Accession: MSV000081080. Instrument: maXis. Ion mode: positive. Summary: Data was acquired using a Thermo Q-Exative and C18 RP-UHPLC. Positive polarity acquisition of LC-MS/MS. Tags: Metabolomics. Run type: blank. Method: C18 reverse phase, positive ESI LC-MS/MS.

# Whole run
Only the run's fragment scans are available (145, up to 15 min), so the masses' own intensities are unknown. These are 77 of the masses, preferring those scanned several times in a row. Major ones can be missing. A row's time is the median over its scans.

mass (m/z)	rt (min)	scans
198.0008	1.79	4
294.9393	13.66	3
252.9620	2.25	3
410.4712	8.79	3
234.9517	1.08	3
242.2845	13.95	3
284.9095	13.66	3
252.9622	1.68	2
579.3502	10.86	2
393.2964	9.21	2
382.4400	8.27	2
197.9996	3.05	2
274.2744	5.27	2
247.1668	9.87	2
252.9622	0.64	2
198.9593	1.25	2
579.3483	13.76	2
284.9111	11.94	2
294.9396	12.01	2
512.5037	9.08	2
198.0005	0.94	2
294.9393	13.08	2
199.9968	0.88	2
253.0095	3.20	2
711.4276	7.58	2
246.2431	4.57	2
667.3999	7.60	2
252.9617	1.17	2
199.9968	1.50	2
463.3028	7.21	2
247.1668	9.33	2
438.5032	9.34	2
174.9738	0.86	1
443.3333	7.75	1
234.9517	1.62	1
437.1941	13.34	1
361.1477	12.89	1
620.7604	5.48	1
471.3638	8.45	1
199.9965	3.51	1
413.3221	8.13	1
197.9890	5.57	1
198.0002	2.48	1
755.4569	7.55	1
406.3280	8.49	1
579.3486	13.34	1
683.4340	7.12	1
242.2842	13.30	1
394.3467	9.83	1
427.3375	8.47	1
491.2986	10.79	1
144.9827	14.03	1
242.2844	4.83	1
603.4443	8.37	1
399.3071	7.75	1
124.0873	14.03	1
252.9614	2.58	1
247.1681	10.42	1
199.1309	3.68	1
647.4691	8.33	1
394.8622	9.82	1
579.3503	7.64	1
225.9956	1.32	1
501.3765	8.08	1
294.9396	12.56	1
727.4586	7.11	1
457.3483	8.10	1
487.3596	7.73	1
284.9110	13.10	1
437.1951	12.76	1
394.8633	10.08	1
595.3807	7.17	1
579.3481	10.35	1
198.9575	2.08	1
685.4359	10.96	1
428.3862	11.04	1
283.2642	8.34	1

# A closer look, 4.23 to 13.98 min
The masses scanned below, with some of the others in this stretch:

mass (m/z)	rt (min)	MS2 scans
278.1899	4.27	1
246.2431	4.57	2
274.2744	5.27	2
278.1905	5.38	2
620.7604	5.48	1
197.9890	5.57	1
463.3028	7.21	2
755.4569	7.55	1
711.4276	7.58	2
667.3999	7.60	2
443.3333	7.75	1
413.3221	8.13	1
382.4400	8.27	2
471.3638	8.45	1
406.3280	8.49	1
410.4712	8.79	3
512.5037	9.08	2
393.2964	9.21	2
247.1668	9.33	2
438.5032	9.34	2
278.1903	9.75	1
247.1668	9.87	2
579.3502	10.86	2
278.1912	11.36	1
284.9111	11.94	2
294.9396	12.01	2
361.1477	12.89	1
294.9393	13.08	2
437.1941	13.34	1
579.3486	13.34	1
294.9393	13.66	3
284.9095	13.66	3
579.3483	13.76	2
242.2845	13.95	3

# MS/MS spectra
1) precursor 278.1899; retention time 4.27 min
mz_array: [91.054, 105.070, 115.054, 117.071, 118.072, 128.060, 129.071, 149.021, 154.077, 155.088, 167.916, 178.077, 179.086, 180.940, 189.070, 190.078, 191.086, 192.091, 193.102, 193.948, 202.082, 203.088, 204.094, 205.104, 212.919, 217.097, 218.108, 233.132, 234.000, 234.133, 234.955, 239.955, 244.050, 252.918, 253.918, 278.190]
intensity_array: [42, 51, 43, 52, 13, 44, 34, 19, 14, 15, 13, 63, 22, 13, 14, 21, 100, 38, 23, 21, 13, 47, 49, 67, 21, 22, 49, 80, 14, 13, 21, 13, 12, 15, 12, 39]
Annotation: Ion formula C20H24N+; adduct and structure open.
Annotated peaks: 278.190 C20H24N+ precursor; 233.132 C18H17+ (loss of C2H7N); 193.102 C15H13+ (loss of C5H11N); 191.086 C15H11+ (loss of C5H13N); 179.086 C14H11+ (loss of C6H13N); 129.071 C10H9+; 117.071 C9H9+; 115.054 C9H7+; 105.070 C8H9+; 91.054 C7H7+

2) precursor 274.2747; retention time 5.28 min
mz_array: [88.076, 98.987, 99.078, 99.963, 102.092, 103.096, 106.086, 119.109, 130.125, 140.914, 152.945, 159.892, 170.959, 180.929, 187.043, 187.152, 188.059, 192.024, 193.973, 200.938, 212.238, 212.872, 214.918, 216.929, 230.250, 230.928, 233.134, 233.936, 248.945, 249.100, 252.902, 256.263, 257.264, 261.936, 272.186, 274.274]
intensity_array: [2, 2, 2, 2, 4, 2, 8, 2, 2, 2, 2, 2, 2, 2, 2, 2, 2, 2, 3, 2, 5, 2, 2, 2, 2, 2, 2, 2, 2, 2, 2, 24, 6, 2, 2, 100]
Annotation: Ion formula C16H36NO2+; adduct and structure open.
Chance of each structure: Palmitic acid, CCCCCCCCCCCCCCCC(=O)O as [M+NH4]+, p=0.23; Lauryldiethanolamine, CCCCCCCCCCCCN(CCO)CCO as [M+H]+, p=0.09; not listed, p=0.68
Annotated peaks: 274.274 C16H36NO2+ precursor; 256.263 C16H34NO+ (loss of H2O); 212.238 C14H30N+ (loss of C2H6O2); 106.086 C4H12NO2+; 102.092 C5H12NO+; 88.076 C4H10NO+

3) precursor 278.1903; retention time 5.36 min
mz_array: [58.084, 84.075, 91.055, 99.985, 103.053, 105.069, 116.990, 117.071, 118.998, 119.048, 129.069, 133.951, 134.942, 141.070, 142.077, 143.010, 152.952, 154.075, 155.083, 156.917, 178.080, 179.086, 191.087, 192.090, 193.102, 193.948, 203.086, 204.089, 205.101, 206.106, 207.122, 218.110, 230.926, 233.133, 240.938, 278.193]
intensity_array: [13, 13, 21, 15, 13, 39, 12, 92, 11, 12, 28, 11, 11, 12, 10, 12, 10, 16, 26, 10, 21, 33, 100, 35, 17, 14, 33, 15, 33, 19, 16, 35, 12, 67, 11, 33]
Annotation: Ion formula C20H24N+; adduct and structure open.
Annotated peaks: 278.193 C20H24N+ precursor; 233.133 C18H17+ (loss of C2H7N); 205.101 C16H13+ (loss of C4H11N); 193.102 C15H13+ (loss of C5H11N); 191.087 C15H11+ (loss of C5H13N); 179.086 C14H11+ (loss of C6H13N); 141.070 C11H9+; 129.069 C10H9+; 117.071 C9H9+; 105.069 C8H9+; 103.053 C8H7+; 91.055 C7H7+

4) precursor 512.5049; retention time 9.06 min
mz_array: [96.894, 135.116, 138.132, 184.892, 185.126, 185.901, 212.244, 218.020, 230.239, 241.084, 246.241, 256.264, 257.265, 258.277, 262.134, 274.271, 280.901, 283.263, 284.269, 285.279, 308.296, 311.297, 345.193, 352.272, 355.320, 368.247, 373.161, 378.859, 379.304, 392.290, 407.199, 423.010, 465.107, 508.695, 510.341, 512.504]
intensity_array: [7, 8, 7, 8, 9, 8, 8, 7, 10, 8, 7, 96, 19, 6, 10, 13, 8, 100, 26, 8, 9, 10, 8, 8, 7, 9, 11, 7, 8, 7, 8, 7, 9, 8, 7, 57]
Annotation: Tentative composition C32H66NO3+.
Annotated peaks: 512.504 C32H66NO3+ precursor; 355.320 C22H43O3+; 285.279 C18H37O2+; 283.263 C18H35O2+; 258.277 C16H36NO+; 256.264 C16H34NO+; 246.241 C14H32NO2+; 135.116 C10H15+

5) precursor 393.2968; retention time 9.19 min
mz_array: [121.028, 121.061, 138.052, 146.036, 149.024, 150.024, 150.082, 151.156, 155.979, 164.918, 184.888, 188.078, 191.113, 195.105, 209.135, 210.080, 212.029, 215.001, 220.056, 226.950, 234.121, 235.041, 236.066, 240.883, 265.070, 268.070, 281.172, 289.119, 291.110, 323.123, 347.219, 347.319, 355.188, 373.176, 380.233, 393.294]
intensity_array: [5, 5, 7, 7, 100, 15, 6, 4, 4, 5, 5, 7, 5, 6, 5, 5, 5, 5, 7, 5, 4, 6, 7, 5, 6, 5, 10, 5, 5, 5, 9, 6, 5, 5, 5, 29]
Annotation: Tentative composition C22H42NaO4+. This spectrum alone may not be enough to confirm it.

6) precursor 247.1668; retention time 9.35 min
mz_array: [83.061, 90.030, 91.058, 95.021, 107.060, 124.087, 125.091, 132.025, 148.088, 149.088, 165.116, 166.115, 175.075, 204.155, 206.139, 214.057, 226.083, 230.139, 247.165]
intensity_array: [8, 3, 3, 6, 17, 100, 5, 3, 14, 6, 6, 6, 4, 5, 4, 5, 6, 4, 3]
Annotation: Ion formula C12H19N6+; adduct and structure open. A better scan would help confirm this.
Annotated peaks: 247.165 C12H19N6+ precursor; 206.139 C10H16N5+ (loss of C2H3N); 148.088 C8H10N3+ (loss of C4H9N3); 124.087 C6H10N3+; 107.060 C6H7N2+; 83.061 C4H7N2+

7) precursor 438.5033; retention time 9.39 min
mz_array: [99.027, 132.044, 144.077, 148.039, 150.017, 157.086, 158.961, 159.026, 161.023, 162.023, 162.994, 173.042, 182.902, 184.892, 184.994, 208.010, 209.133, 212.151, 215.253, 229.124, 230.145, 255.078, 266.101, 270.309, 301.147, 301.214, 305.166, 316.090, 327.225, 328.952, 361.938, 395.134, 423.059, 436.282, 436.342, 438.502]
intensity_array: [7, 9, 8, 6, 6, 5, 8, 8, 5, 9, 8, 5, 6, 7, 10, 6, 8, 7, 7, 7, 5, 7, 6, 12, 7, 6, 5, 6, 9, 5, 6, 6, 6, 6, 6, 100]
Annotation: Tentative composition C30H64N+. A better scan would help confirm this.

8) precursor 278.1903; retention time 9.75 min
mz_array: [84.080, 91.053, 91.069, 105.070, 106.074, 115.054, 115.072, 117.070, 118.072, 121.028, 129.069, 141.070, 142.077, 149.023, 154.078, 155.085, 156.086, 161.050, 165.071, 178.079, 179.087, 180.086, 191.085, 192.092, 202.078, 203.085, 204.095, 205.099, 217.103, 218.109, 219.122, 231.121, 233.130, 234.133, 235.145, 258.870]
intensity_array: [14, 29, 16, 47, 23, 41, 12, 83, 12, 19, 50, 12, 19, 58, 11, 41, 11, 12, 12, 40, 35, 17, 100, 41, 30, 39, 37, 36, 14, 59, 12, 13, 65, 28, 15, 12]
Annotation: Ion formula C20H24N+; adduct and structure open. Likely class: Dibenzocycloheptenes.
Annotated peaks: 191.085 C15H11+ (loss of C5H13N); 179.087 C14H11+ (loss of C6H13N); 165.071 C13H9+; 155.085 C12H11+; 141.070 C11H9+; 129.069 C10H9+; 117.070 C9H9+; 115.054 C9H7+; 105.070 C8H9+; 91.053 C7H7+; 84.080 C5H10N+

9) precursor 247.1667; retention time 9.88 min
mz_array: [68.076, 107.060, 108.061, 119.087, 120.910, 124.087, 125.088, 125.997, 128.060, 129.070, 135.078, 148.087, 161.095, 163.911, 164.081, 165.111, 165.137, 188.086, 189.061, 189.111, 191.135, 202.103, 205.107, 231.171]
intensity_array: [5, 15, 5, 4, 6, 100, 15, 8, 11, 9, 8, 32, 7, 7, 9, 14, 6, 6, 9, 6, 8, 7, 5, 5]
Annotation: Ion formula C12H19N6+; adduct and structure open. A better scan would help confirm this.
Annotated peaks: 165.137 C10H17N2+ (loss of C2H2N4); 148.087 C8H10N3+ (loss of C4H9N3); 124.087 C6H10N3+; 107.060 C6H7N2+

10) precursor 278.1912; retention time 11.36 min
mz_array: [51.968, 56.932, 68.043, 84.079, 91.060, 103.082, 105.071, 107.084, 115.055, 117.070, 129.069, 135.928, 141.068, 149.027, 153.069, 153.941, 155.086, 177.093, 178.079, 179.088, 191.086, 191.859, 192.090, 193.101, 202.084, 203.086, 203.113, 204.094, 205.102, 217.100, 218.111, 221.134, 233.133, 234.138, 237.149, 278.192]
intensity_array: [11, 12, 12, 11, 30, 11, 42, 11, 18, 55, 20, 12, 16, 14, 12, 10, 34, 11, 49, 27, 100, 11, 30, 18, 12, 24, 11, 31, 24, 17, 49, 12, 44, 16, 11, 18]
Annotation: Ion formula C20H24N+; adduct and structure open. Likely class: Dibenzocycloheptenes.
Annotated peaks: 278.192 C20H24N+ precursor; 233.133 C18H17+ (loss of C2H7N); 221.134 C17H17+ (loss of C3H7N); 205.102 C16H13+ (loss of C4H11N); 193.101 C15H13+ (loss of C5H11N); 191.086 C15H11+ (loss of C5H13N); 155.086 C12H11+; 153.069 C12H9+; 129.069 C10H9+; 117.070 C9H9+; 115.055 C9H7+

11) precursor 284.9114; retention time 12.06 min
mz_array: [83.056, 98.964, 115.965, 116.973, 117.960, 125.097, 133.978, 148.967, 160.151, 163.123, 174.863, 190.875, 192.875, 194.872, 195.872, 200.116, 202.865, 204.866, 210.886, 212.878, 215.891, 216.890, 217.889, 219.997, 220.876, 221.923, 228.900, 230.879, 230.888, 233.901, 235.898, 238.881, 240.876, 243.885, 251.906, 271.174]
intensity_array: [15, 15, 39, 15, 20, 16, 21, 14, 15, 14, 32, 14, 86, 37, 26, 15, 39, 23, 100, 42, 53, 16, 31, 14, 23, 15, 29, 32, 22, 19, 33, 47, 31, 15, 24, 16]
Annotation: Likely inorganic or metal-containing ion. A better scan would help confirm this.

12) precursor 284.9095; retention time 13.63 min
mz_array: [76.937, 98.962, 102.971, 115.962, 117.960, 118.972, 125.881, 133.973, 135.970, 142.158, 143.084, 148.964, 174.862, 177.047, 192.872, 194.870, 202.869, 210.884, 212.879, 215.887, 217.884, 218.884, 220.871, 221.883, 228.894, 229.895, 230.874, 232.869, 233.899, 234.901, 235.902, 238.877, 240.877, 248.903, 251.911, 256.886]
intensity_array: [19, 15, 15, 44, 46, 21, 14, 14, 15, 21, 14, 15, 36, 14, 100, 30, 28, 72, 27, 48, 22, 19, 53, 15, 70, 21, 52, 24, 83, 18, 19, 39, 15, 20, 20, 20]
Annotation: Likely inorganic or metal-containing ion.

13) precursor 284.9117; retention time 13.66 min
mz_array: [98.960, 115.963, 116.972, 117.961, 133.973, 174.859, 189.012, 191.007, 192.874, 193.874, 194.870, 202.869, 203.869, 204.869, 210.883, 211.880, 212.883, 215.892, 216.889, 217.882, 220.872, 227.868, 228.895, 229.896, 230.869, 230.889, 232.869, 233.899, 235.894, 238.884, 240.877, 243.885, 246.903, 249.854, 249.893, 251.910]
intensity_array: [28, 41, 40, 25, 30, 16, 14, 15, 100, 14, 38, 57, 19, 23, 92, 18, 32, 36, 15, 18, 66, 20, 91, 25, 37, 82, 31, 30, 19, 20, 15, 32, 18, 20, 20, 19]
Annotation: Likely inorganic or metal-containing ion.

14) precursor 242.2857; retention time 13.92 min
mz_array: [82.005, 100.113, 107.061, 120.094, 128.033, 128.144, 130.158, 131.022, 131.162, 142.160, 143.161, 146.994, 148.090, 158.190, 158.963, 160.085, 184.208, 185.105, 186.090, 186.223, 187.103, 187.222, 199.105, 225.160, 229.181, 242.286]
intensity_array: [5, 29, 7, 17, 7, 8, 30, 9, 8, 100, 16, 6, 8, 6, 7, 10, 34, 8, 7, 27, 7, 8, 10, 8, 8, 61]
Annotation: Ion formula C16H36N+; adduct and structure open. Likely class: Organonitrogen compounds. A better scan would help confirm this.
Annotated peaks: 242.286 C16H36N+ precursor; 186.223 C12H28N+ (loss of C4H8); 158.190 C10H24N+ (loss of C6H12); 142.160 C9H20N+; 130.158 C8H20N+; 128.144 C8H18N+; 100.113 C6H14N+

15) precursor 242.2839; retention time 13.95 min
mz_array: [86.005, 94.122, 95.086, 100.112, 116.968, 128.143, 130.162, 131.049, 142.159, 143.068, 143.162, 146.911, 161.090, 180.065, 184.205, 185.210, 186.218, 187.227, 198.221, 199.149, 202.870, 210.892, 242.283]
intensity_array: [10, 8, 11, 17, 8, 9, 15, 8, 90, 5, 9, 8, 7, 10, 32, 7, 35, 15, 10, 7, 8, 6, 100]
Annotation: Ion formula C16H36N+; adduct and structure open. Likely class: Organonitrogen compounds. A better scan would help confirm this.
Annotated peaks: 242.283 C16H36N+ precursor; 198.221 C13H28N+ (loss of C3H8); 184.205 C12H26N+ (loss of C4H10); 142.159 C9H20N+; 128.143 C8H18N+; 100.112 C6H14N+

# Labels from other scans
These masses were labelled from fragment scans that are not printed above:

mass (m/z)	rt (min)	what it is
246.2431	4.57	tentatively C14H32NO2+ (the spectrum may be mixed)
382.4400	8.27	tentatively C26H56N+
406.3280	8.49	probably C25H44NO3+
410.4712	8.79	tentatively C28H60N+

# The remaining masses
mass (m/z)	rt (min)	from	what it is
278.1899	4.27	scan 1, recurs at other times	C20H24N+ (perhaps background, or a peak's tail)
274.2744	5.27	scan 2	C16H36NO2+
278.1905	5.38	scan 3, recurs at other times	C20H24N+ (perhaps background, or a peak's tail)
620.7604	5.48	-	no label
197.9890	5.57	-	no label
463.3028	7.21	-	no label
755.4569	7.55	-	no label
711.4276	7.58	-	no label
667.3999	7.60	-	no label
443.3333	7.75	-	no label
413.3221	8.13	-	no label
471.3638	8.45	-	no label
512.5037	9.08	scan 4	tentatively C32H66NO3+
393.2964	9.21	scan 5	tentatively C22H42NaO4+
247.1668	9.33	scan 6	probably C12H19N6+
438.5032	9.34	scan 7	tentatively C30H64N+
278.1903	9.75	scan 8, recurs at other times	C20H24N+ (perhaps background, or a peak's tail)
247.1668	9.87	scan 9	probably C12H19N6+
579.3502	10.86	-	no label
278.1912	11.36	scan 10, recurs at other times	C20H24N+ (perhaps background, or a peak's tail)
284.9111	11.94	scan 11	probably an inorganic or metal-containing ion
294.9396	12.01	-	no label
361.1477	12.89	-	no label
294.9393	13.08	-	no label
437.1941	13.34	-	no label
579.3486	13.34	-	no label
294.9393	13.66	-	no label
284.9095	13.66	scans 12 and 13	probably an inorganic or metal-containing ion
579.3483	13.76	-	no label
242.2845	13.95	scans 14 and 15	probably C16H36N+